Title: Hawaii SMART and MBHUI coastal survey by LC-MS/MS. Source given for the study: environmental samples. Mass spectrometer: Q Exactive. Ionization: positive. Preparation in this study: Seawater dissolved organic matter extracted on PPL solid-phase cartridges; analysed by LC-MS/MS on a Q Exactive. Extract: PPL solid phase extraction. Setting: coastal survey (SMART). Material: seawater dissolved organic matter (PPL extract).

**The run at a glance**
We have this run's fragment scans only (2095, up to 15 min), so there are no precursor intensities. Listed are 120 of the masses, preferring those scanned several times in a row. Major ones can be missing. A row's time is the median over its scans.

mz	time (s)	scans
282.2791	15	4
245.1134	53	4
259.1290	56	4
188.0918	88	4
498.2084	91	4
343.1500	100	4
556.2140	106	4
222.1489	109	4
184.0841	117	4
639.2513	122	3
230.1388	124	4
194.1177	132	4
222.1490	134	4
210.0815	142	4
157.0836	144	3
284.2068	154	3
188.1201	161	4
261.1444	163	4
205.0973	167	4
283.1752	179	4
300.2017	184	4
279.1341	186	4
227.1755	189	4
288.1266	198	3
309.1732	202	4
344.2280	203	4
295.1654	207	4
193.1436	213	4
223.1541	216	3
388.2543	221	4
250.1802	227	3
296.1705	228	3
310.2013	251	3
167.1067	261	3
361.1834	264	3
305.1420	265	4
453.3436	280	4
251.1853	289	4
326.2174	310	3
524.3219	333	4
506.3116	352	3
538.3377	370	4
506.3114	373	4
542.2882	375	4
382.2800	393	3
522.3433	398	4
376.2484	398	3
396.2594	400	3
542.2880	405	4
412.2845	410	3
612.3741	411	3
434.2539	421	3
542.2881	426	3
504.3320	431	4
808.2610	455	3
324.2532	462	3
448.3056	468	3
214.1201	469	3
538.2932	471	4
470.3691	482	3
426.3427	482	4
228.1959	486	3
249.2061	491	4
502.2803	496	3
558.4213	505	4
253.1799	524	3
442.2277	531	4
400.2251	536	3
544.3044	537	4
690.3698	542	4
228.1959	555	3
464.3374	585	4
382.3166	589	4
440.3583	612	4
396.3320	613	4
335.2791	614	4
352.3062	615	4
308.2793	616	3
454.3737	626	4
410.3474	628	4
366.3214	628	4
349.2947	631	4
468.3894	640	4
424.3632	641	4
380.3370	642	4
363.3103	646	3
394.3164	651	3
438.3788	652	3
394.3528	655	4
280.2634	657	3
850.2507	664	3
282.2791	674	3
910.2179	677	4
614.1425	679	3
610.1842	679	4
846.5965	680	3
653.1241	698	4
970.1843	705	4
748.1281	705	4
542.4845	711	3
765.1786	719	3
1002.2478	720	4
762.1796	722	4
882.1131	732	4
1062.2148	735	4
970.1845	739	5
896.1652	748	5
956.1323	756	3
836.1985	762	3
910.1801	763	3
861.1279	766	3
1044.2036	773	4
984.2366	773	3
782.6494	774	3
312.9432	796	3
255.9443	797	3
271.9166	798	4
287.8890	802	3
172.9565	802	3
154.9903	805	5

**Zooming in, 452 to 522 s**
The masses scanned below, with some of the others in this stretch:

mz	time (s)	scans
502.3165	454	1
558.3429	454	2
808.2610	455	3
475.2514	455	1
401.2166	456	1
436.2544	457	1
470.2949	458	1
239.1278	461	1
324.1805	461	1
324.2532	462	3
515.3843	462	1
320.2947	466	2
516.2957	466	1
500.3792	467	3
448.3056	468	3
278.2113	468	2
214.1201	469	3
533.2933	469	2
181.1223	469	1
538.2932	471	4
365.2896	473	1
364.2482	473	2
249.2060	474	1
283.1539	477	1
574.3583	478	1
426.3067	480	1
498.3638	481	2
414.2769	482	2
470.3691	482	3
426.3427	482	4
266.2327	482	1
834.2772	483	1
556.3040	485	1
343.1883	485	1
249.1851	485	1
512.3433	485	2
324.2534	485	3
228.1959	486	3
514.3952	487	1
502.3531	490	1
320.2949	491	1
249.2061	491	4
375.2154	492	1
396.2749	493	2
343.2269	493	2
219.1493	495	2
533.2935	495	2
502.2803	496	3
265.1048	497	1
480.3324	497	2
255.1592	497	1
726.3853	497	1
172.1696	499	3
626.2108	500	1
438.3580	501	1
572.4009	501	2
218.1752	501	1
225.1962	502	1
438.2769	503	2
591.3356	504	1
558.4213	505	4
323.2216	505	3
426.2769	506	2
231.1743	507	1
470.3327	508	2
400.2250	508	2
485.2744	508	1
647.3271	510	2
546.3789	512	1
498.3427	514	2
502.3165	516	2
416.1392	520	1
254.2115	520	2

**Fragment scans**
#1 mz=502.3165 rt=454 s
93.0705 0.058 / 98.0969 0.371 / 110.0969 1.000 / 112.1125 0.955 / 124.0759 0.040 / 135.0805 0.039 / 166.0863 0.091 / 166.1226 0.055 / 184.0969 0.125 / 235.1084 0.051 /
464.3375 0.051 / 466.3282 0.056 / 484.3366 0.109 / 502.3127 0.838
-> Candidate ion formulas, none certain: C29H44NO6+ 0.88. If C29H44NO6+: fragments: 184.0969 C9H14NO3+, 166.1226 C10H16NO+, 166.0863 C9H12NO2+, 93.0705 C7H9+. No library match.

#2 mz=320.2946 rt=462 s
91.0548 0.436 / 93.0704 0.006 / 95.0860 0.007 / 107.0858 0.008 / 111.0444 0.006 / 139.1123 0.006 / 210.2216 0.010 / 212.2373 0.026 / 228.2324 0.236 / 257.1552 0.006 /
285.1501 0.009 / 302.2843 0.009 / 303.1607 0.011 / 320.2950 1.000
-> C21H38NO+; most likely C21H38NO as [M]+. No structure assigned. Likely class: Benzene and substituted derivatives.
Annotated peaks: 91.0548 = C7H7+; 212.2373 = C14H30N+; 228.2324 = C14H30NO+; 320.2950 = C21H38NO+ (precursor)

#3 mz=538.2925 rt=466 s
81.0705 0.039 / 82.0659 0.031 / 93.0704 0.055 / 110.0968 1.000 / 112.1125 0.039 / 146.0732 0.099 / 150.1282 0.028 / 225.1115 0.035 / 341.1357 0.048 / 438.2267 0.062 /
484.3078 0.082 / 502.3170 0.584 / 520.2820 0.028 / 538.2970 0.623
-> Mass differences fit HCl to 502.3170. Fragments with one fitting formula: 110.0968 C7H12N+, 93.0704 C7H9+. No confident formula. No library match.

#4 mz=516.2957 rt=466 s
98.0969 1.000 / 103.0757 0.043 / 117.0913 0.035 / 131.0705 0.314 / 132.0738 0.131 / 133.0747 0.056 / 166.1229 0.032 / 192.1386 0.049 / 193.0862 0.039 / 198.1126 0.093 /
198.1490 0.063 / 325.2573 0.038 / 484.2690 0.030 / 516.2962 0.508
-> Candidate ion formulas, none certain: C29H42NO7+ 0.60. If C29H42NO7+: assigned product ions: 198.1490 C11H20NO2+, 198.1126 C10H16NO3+, 192.1386 C12H18NO+, 131.0705 C6H11O3+, 103.0757 C5H11O2+, 98.0969 C6H12N+. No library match.

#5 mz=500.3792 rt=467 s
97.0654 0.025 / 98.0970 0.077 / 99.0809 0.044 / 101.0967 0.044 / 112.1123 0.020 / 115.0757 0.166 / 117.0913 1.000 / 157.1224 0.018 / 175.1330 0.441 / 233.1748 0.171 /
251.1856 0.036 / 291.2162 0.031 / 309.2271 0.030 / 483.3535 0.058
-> Likely PPG (8), CC(O)COC(C)COC(C)COC(C)COC(C)COC(C)COC(C)COC(C)CO (C24H50O9, [M+NH4]+). Likely class: Organooxygen compounds.
Annotated peaks: 99.0809 = C6H11O+; 101.0967 = C6H13O+; 115.0757 = C6H11O2+; 117.0913 = C6H13O2+; 175.1330 = C9H19O3+; 233.1748 = C12H25O4+; 483.3535 = C24H51O9+
Chance of each structure for C24H50O9 [M+NH4]+: PPG (8), CC(O)COC(C)COC(C)COC(C)COC(C)COC(C)COC(C)COC(C)CO: 77%; OCCCOCCCOCCCOCCCOCCCOCCCOCCCOCCCO: 5%; CC(O)COC(C)COC(C)COC(C)COCC(C)OCC(C)OCC(C)OCC(C)O: 4%; none of these: 14%

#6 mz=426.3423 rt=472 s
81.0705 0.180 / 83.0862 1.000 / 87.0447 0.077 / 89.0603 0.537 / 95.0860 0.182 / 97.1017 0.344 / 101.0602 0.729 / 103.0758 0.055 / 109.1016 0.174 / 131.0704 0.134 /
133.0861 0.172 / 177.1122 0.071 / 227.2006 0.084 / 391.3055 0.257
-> C21H48NO7+; most likely C21H44O7 as [M+NH4]+. No structure assigned.
Annotated peaks: 81.0705 = C6H9+; 83.0862 = C6H11+; 87.0447 = C4H7O2+; 89.0603 = C4H9O2+; 95.0860 = C7H11+; 97.1017 = C7H13+; 101.0602 = C5H9O2+; 103.0758 = C5H11O2+; 109.1016 = C8H13+; 131.0704 = C6H11O3+; 133.0861 = C6H13O3+; 177.1122 = C8H17O4+; 227.2006 = C14H27O2+; 391.3055 = C21H43O6+

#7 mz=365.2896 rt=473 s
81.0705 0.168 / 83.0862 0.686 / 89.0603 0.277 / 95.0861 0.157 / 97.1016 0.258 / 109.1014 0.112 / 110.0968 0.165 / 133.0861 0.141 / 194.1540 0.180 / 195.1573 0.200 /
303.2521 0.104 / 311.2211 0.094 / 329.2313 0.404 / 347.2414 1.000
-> C19H41O6+; most likely C19H40O6 as [M+H]+. No structure assigned.

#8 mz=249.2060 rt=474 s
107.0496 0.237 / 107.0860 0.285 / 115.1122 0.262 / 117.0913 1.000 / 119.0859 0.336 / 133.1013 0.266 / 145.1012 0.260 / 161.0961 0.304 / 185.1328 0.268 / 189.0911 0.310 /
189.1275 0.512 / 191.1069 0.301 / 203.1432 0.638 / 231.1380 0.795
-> Tentative composition C13H29O4+. This scan alone may not settle the call.

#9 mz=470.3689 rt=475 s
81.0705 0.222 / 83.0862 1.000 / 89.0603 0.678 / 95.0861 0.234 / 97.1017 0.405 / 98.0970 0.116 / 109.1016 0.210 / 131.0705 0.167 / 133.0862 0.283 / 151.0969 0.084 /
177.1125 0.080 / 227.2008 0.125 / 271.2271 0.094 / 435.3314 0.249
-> C23H52NO8+; most likely C23H48O8 as [M+NH4]+. No structure assigned.
Annotated peaks: 81.0705 = C6H9+; 83.0862 = C6H11+; 89.0603 = C4H9O2+; 95.0861 = C7H11+; 97.1017 = C7H13+; 109.1016 = C8H13+; 131.0705 = C6H11O3+; 133.0862 = C6H13O3+; 151.0969 = C6H15O4+; 177.1125 = C8H17O4+; 227.2008 = C14H27O2+; 435.3314 = C23H47O7+

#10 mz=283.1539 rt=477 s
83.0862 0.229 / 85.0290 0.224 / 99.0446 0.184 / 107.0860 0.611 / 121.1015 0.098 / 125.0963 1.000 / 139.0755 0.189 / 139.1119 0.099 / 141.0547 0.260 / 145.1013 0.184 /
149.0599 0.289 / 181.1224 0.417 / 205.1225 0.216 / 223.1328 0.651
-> C15H23O5+; most likely C15H22O5 as [M+H]+. No structure assigned.
Annotated peaks: 83.0862 = C6H11+; 85.0290 = C4H5O2+; 99.0446 = C5H7O2+; 107.0860 = C8H11+; 121.1015 = C9H13+; 125.0963 = C8H13O+; 139.0755 = C8H11O2+; 139.1119 = C9H15O+; 141.0547 = C7H9O3+; 145.1013 = C11H13+; 149.0599 = C9H9O2+; 181.1224 = C11H17O2+; 205.1225 = C13H17O2+; 223.1328 = C13H19O3+

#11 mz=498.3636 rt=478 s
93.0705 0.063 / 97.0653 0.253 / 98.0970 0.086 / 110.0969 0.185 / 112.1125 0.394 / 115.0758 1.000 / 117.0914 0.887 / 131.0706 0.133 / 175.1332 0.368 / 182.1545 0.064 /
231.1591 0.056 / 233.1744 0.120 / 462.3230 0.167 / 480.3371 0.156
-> Tentative composition C24H52NO9+. This scan alone may not settle the call.
Annotated peaks: 93.0705 = C7H9+; 97.0653 = C6H9O+; 115.0758 = C6H11O2+; 117.0914 = C6H13O2+; 131.0706 = C6H11O3+; 175.1332 = C9H19O3+; 182.1545 = C11H20NO+; 231.1591 = C12H23O4+; 233.1744 = C12H25O4+

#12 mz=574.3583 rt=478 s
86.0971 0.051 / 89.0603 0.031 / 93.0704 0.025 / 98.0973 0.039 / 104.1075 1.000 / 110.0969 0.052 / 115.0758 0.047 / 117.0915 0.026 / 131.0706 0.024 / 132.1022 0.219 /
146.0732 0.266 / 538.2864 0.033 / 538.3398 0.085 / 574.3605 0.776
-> Candidate ion formulas, none certain: C29H52NO10+ 0.75. If C29H52NO10+: assigned product ions: 538.3398 C29H48NO8+, 132.1022 C6H14NO2+, 115.0758 C6H11O2+, 110.0969 C7H12N+, 104.1075 C5H14NO+, 86.0971 C5H12N+. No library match.

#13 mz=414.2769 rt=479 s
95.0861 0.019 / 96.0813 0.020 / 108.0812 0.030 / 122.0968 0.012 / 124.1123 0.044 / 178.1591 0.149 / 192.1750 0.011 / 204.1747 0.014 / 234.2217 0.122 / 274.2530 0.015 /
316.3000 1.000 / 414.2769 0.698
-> Tentative composition C22H41NO4P+.
Annotated peaks: 124.1123 = C8H14N+; 178.1591 = C12H20N+; 234.2217 = C16H28N+; 316.3000 = C22H38N+; 414.2769 = C22H41NO4P+ (precursor)

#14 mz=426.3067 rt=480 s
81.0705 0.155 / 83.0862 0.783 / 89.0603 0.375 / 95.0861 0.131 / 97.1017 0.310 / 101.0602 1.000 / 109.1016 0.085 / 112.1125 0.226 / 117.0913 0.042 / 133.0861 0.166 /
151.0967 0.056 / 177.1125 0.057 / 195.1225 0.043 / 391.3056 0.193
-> Tentative composition C20H44NO8+. The call may need more than this one scan.
Annotated peaks: 81.0705 = C6H9+; 83.0862 = C6H11+; 89.0603 = C4H9O2+; 95.0861 = C7H11+; 97.1017 = C7H13+; 101.0602 = C5H9O2+; 109.1016 = C8H13+; 117.0913 = C6H13O2+; 133.0861 = C6H13O3+; 151.0967 = C6H15O4+; 177.1125 = C8H17O4+; 195.1225 = C8H19O5+

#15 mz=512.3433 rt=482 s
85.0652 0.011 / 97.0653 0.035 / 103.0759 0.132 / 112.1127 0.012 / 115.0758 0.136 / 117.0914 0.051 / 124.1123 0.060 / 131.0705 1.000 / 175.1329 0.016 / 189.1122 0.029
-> Tentative composition C24H50NO10+.
Annotated peaks: 103.0759 = C5H11O2+; 115.0758 = C6H11O2+; 117.0914 = C6H13O2+; 131.0705 = C6H11O3+

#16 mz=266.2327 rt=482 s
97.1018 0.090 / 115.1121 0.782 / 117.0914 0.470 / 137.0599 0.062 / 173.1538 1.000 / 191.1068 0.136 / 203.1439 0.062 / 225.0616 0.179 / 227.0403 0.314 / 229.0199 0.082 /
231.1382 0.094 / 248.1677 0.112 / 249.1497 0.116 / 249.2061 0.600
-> Tentatively Tri(propylene glycol) butyl ether, CCCCOCC(C)OCC(C)OCC(C)O or a related isomer (C13H28O4, [M+NH4]+).
Annotated peaks: 97.1018 = C7H13+; 115.1121 = C7H15O+; 117.0914 = C6H13O2+; 173.1538 = C10H21O2+; 249.2061 = C13H29O4+
Chance of each structure for C13H28O4 [M+NH4]+: Tri(propylene glycol) butyl ether, CCCCOCC(C)OCC(C)OCC(C)O: 7%; 3-[3-(3-butoxypropoxy)propoxy]propan-1-ol, CCCCOCCCOCCCOCCCO: 5%; none of these: 88%

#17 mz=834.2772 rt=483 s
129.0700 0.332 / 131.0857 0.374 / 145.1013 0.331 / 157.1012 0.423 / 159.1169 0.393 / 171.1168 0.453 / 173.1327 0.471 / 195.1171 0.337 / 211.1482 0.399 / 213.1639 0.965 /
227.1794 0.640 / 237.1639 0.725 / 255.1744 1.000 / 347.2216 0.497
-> Fragments with one fitting formula: 173.1327 C13H17+, 171.1168 C13H15+, 159.1169 C12H15+, 157.1012 C12H13+, 145.1013 C11H13+, 131.0857 C10H11+, 129.0700 C10H9+. No confident formula. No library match.

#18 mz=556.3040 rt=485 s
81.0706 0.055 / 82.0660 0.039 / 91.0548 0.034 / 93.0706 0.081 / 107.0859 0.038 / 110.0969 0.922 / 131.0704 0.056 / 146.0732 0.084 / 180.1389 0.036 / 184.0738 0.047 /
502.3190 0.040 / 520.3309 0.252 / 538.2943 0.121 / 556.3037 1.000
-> Mass differences fit H2O to 538.2943. Fragments with one fitting formula: 131.0704 C6H11O3+, 110.0969 C7H12N+, 93.0706 C7H9+. No confident formula. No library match.

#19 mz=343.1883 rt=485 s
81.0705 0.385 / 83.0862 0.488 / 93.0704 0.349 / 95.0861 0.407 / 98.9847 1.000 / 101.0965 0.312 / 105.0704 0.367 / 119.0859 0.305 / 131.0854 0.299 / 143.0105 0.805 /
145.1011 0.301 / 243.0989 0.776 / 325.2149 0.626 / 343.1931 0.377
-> Tentatively bis(2-butoxyethyl) 2-hydroxyethyl phosphate, CCCCOCCOP(=O)(OCCO)OCCOCCCC or a related isomer (C14H31O7P, [M+H]+).
Annotated peaks: 81.0705 = C6H9+; 83.0862 = C6H11+; 93.0704 = C7H9+; 95.0861 = C7H11+; 98.9847 = H4O4P+; 101.0965 = C6H13O+; 105.0704 = C8H9+; 119.0859 = C9H11+; 131.0854 = C10H11+; 143.0105 = C2H8O5P+; 145.1011 = C11H13+; 243.0989 = C8H20O6P+
Chance of each structure for C14H31O7P [M+H]+: bis(2-butoxyethyl) 2-hydroxyethyl phosphate, CCCCOCCOP(=O)(OCCO)OCCOCCCC: 26%; none of these: 74%

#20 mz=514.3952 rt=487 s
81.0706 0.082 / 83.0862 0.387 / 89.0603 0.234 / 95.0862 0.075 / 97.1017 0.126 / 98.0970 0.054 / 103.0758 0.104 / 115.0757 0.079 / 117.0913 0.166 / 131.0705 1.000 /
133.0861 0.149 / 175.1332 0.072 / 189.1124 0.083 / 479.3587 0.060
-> C25H56NO9+; most likely C25H52O9 as [M+NH4]+. No structure assigned.
Annotated peaks: 81.0706 = C6H9+; 83.0862 = C6H11+; 89.0603 = C4H9O2+; 95.0862 = C7H11+; 97.1017 = C7H13+; 103.0758 = C5H11O2+; 115.0757 = C6H11O2+; 117.0913 = C6H13O2+; 131.0705 = C6H11O3+; 133.0861 = C6H13O3+; 175.1332 = C9H19O3+; 189.1124 = C9H17O4+; 479.3587 = C25H51O8+

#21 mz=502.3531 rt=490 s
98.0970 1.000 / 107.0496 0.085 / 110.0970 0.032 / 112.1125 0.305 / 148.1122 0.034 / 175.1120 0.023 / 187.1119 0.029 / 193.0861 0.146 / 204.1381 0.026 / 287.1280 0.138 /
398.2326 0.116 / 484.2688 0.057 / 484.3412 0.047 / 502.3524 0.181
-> Tentative composition C30H48NO5+.
Annotated peaks: 98.0970 = C6H12N+; 107.0496 = C7H7O+; 112.1125 = C7H14N+; 193.0861 = C11H13O3+; 287.1280 = C17H19O4+; 502.3524 = C30H48NO5+ (precursor)

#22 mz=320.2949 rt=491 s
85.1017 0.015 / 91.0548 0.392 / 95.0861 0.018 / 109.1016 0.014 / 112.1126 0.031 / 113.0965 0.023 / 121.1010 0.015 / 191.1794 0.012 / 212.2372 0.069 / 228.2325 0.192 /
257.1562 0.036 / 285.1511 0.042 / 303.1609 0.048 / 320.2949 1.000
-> Ion formula C21H38NO+; adduct and structure open.
Annotated peaks: 91.0548 = C7H7+; 95.0861 = C7H11+; 112.1126 = C7H14N+; 113.0965 = C7H13O+; 212.2372 = C14H30N+; 228.2325 = C14H30NO+; 320.2949 = C21H38NO+ (precursor)
Chance of each structure for C21H38NO [M]+: benzyl-(2-hydroxydodecyl)-dimethylazanium, CCCCCCCCCCC(O)C[N+](C)(C)Cc1ccccc1: 18%; benzyl-(12-hydroxydodecyl)-dimethylazanium, C[N+](C)(CCCCCCCCCCCCO)Cc1ccccc1: 12%; benzyl-(11-hydroxydodecyl)-dimethylazanium, CC(O)CCCCCCCCCC[N+](C)(C)Cc1ccccc1: 5%; none of these: 65%

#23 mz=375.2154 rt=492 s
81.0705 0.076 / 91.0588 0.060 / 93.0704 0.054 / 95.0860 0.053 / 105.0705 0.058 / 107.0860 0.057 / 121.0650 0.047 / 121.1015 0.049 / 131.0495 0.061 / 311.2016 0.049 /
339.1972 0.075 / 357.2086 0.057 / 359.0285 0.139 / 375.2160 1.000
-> C22H31O5+; most likely C22H30O5 as [M+H]+. No structure assigned.
Annotated peaks: 81.0705 = C6H9+; 93.0704 = C7H9+; 95.0860 = C7H11+; 105.0705 = C8H9+; 107.0860 = C8H11+; 121.0650 = C8H9O+; 121.1015 = C9H13+; 131.0495 = C9H7O+; 311.2016 = C21H27O2+; 339.1972 = C22H27O3+; 375.2160 = C22H31O5+ (precursor)

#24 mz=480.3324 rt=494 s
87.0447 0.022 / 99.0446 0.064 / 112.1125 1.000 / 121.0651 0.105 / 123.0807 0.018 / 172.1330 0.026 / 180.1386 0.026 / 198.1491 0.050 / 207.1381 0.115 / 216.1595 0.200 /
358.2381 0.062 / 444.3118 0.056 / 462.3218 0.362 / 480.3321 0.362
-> Ion formula C27H46NO6+; adduct and structure open.
Annotated peaks: 99.0446 = C5H7O2+; 112.1125 = C7H14N+; 121.0651 = C8H9O+; 198.1491 = C11H20NO2+; 207.1381 = C13H19O2+; 216.1595 = C11H22NO3+; 444.3118 = C27H42NO4+; 462.3218 = C27H44NO5+; 480.3321 = C27H46NO6+ (precursor)

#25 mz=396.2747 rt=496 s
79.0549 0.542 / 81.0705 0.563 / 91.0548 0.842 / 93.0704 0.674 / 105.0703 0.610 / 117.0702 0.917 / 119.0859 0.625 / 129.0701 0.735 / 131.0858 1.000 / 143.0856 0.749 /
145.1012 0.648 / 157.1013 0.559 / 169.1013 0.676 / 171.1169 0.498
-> Ion formula C22H38NO5+; adduct and structure open.
Annotated peaks: 79.0549 = C6H7+; 81.0705 = C6H9+; 91.0548 = C7H7+; 93.0704 = C7H9+; 105.0703 = C8H9+; 117.0702 = C9H9+; 119.0859 = C9H11+; 129.0701 = C10H9+; 131.0858 = C10H11+; 143.0856 = C11H11+; 145.1012 = C11H13+; 157.1013 = C12H13+; 169.1013 = C13H13+; 171.1169 = C13H15+

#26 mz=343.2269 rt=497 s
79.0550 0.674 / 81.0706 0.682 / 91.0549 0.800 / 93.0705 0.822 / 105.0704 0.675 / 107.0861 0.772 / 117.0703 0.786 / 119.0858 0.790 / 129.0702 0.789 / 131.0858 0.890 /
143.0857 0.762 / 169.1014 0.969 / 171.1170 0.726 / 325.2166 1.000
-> Ion formula C22H31O3+; adduct and structure open.
Annotated peaks: 79.0550 = C6H7+; 81.0706 = C6H9+; 91.0549 = C7H7+; 93.0705 = C7H9+; 105.0704 = C8H9+; 107.0861 = C8H11+; 117.0703 = C9H9+; 119.0858 = C9H11+; 129.0702 = C10H9+; 131.0858 = C10H11+; 143.0857 = C11H11+; 169.1014 = C13H13+; 171.1170 = C13H15+; 325.2166 = C22H29O2+

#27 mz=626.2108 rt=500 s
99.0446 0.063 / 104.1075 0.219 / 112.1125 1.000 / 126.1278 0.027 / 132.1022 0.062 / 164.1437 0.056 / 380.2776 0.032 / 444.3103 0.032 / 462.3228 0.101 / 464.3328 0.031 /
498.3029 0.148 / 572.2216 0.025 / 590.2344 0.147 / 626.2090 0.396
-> Mass differences fit HCl to 590.2344. Fragments with one fitting formula: 164.1437 C11H18N+, 132.1022 C6H14NO2+, 112.1125 C7H14N+, 104.1075 C5H14NO+, 99.0446 C5H7O2+. Possible markers: 104.1075 (choline). No confident formula. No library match.

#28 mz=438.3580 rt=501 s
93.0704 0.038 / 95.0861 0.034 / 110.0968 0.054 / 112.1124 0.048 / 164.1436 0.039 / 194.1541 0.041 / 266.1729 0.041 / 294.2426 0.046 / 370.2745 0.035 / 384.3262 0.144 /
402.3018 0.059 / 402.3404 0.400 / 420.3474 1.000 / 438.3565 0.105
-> C26H48NO4+; most likely C26H47NO4 as [M+H]+. No structure assigned.
Annotated peaks: 110.0968 = C7H12N+; 112.1124 = C7H14N+; 194.1541 = C12H20NO+; 294.2426 = C18H32NO2+; 384.3262 = C26H42NO+; 420.3474 = C26H46NO3+; 438.3565 = C26H48NO4+ (precursor)
Chance of each structure for C26H47NO4 [M+H]+: CCCCCC(O)C=CC=C(CCCO)CCCCC1NC(C)CCCC1CC(=O)O (in silico): 10%; CCCCCC(O)C=CC=C(CCCCC1NC(C)CCCC1CC=O)CC(O)CO (in silico): 3%; none of these: 87%

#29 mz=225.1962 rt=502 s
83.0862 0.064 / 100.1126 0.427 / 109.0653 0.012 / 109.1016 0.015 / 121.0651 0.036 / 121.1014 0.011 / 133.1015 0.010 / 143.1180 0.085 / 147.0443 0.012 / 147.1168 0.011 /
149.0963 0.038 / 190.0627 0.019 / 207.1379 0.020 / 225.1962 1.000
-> Best structure, with high confidence: Dicyclohexylurea, O=C(NC1CCCCC1)NC1CCCCC1 (C13H24N2O, [M+H]+).
Annotated peaks: 83.0862 = C6H11+ from *C1CCCCC1; 100.1126 = C6H14N+ from *NC1CCCCC1; 121.0651 = C8H9O+; 143.1180 = C7H15N2O+ from *NC(=O)NC1CCCCC1; 225.1962 = C13H25N2O+ (precursor)
Chance of each structure for C13H24N2O [M+H]+: Dicyclohexylurea, O=C(NC1CCCCC1)NC1CCCCC1: 93%; none of these: 7%

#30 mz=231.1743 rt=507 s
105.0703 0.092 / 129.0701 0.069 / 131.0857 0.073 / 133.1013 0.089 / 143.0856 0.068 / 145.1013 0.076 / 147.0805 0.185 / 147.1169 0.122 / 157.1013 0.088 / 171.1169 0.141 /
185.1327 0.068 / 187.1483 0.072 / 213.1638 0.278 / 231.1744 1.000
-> Ion formula C16H23O+; adduct and structure open.
Annotated peaks: 105.0703 = C8H9+; 129.0701 = C10H9+; 131.0857 = C10H11+; 133.1013 = C10H13+; 143.0856 = C11H11+; 145.1013 = C11H13+; 147.0805 = C10H11O+; 147.1169 = C11H15+; 157.1013 = C12H13+; 171.1169 = C13H15+; 185.1327 = C14H17+; 187.1483 = C14H19+; 213.1638 = C16H21+; 231.1744 = C16H23O+ (precursor)

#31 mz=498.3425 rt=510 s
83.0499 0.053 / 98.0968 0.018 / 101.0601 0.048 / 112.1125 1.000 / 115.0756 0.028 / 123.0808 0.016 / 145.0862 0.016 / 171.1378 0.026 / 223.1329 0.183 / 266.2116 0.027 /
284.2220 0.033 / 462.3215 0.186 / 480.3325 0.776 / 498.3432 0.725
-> C27H48NO7+; most likely C27H47NO7 as [M+H]+. No structure assigned.
Annotated peaks: 83.0499 = C5H7O+; 101.0601 = C5H9O2+; 112.1125 = C7H14N+; 223.1329 = C13H19O3+; 462.3215 = C27H44NO5+; 480.3325 = C27H46NO6+; 498.3432 = C27H48NO7+ (precursor)

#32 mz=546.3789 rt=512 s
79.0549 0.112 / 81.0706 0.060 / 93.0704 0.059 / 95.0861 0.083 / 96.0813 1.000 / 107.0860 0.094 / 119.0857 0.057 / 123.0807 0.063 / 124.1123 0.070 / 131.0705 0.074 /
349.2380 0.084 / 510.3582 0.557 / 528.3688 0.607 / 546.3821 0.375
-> Ion formula C32H52NO6+; adduct and structure open.
Annotated peaks: 79.0549 = C6H7+; 81.0706 = C6H9+; 93.0704 = C7H9+; 95.0861 = C7H11+; 96.0813 = C6H10N+; 107.0860 = C8H11+; 119.0857 = C9H11+; 123.0807 = C8H11O+; 124.1123 = C8H14N+; 131.0705 = C6H11O3+; 349.2380 = C21H33O4+; 510.3582 = C32H48NO4+; 528.3688 = C32H50NO5+; 546.3821 = C32H52NO6+ (precursor)

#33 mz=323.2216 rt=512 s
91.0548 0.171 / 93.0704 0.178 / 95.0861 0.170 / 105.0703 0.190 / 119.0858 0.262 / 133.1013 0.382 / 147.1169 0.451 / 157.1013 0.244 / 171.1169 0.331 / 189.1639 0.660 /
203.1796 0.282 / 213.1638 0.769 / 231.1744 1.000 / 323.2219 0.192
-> Ion formula C19H31O4+; adduct and structure open.
Annotated peaks: 91.0548 = C7H7+; 93.0704 = C7H9+; 95.0861 = C7H11+; 105.0703 = C8H9+; 119.0858 = C9H11+; 133.1013 = C10H13+; 147.1169 = C11H15+; 157.1013 = C12H13+; 171.1169 = C13H15+; 189.1639 = C14H21+; 203.1796 = C15H23+; 213.1638 = C16H21+; 231.1744 = C16H23O+; 323.2219 = C19H31O4+ (precursor)

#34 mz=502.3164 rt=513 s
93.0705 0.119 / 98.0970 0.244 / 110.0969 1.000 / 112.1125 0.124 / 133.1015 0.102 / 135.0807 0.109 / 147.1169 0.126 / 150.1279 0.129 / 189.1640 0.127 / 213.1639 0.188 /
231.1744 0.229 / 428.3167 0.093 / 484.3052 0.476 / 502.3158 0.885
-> Ion formula C29H44NO6+; adduct and structure open.
Annotated peaks: 93.0705 = C7H9+; 98.0970 = C6H12N+; 110.0969 = C7H12N+; 112.1125 = C7H14N+; 133.1015 = C10H13+; 135.0807 = C9H11O+; 147.1169 = C11H15+; 150.1279 = C10H16N+; 189.1640 = C14H21+; 213.1639 = C16H21+; 231.1744 = C16H23O+; 428.3167 = C27H42NO3+; 502.3158 = C29H44NO6+ (precursor)

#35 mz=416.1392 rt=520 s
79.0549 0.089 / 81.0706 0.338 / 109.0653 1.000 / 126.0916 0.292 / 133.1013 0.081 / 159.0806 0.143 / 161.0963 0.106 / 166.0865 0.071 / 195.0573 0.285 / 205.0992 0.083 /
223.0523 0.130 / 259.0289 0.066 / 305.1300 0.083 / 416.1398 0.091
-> Tentative composition C20H28Cl2NO4+.
Annotated peaks: 79.0549 = C6H7+; 81.0706 = C6H9+; 109.0653 = C7H9O+; 126.0916 = C7H12NO+; 133.1013 = C10H13+; 159.0806 = C11H11O+; 161.0963 = C11H13O+; 166.0865 = C9H12NO2+; 195.0573 = C11H12ClO+; 205.0992 = C10H18ClO2+; 223.0523 = C12H12ClO2+; 259.0289 = C12H13Cl2O2+; 416.1398 = C20H28Cl2NO4+ (precursor)

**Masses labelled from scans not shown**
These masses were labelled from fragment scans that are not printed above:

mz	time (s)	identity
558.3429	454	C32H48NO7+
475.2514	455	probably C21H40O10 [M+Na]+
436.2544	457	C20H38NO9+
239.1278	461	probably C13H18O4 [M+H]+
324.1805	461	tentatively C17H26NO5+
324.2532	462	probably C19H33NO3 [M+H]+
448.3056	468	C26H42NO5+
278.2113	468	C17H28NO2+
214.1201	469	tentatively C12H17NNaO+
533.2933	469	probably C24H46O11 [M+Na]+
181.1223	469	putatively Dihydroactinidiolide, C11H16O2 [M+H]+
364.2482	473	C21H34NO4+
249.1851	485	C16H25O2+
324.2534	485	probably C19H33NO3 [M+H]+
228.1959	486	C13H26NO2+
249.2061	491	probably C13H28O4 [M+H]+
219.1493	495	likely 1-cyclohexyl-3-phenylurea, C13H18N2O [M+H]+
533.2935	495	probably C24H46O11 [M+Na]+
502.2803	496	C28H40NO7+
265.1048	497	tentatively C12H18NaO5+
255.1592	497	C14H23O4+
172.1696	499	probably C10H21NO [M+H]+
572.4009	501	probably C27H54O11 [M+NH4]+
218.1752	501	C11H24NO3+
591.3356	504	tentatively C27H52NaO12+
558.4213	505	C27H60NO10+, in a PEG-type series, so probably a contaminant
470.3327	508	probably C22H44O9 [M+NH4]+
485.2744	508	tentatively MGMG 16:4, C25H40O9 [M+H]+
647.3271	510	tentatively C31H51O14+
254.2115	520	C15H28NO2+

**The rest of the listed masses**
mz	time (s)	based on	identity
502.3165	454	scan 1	unlabelled
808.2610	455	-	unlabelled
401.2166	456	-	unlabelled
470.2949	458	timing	probably [M+NH4]+ of the molecule that gives 475.2514 (C21H40O10)
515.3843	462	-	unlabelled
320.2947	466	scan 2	probably C21H38NO [M]+
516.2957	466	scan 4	unlabelled
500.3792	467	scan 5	likely PPG (8), C24H50O9 [M+NH4]+, usually a lab contaminant
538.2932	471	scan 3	unlabelled
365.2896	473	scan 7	probably C19H40O6 [M+H]+
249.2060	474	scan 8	tentatively C13H29O4+
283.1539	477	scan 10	probably C15H22O5 [M+H]+
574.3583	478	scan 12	unlabelled
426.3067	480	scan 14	tentatively C20H44NO8+
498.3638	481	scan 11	tentatively C24H52NO9+
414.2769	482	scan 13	tentatively C22H41NO4P+
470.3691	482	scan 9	probably C23H48O8 [M+NH4]+, in a PEG-type series, so probably a contaminant
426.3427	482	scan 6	probably C21H44O7 [M+NH4]+, in a PEG-type series, so probably a contaminant
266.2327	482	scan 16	tentatively Tri(propylene glycol) butyl ether or an isomer, C13H28O4 [M+NH4]+, usually a lab contaminant
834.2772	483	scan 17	unlabelled
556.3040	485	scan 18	unlabelled
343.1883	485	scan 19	tentatively bis(2-butoxyethyl) 2-hydroxyethyl phosphate or an isomer, C14H31O7P [M+H]+, usually a lab contaminant
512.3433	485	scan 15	tentatively C24H50NO10+
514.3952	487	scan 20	probably C25H52O9 [M+NH4]+, in a PEG-type series, so probably a contaminant
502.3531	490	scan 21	tentatively C30H48NO5+
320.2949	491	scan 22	C21H38NO+
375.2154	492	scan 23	probably C22H30O5 [M+H]+
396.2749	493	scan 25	C22H38NO5+
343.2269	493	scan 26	C22H31O3+
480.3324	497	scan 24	C27H46NO6+
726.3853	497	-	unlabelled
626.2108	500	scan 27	unlabelled
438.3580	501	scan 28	probably C26H47NO4 [M+H]+
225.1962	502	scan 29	Dicyclohexylurea, C13H24N2O [M+H]+, usually a lab contaminant
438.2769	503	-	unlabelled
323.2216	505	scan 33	C19H31O4+
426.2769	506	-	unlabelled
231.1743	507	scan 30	C16H23O+
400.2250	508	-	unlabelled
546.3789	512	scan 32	C32H52NO6+
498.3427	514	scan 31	probably C27H47NO7 [M+H]+
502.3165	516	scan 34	C29H44NO6+
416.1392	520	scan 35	tentatively C20H28Cl2NO4+

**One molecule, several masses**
- At 455 s, 2 masses probably come from one molecule, C21H40O10: 475.2514 [M+Na]+ and 470.2949 [M+NH4]+.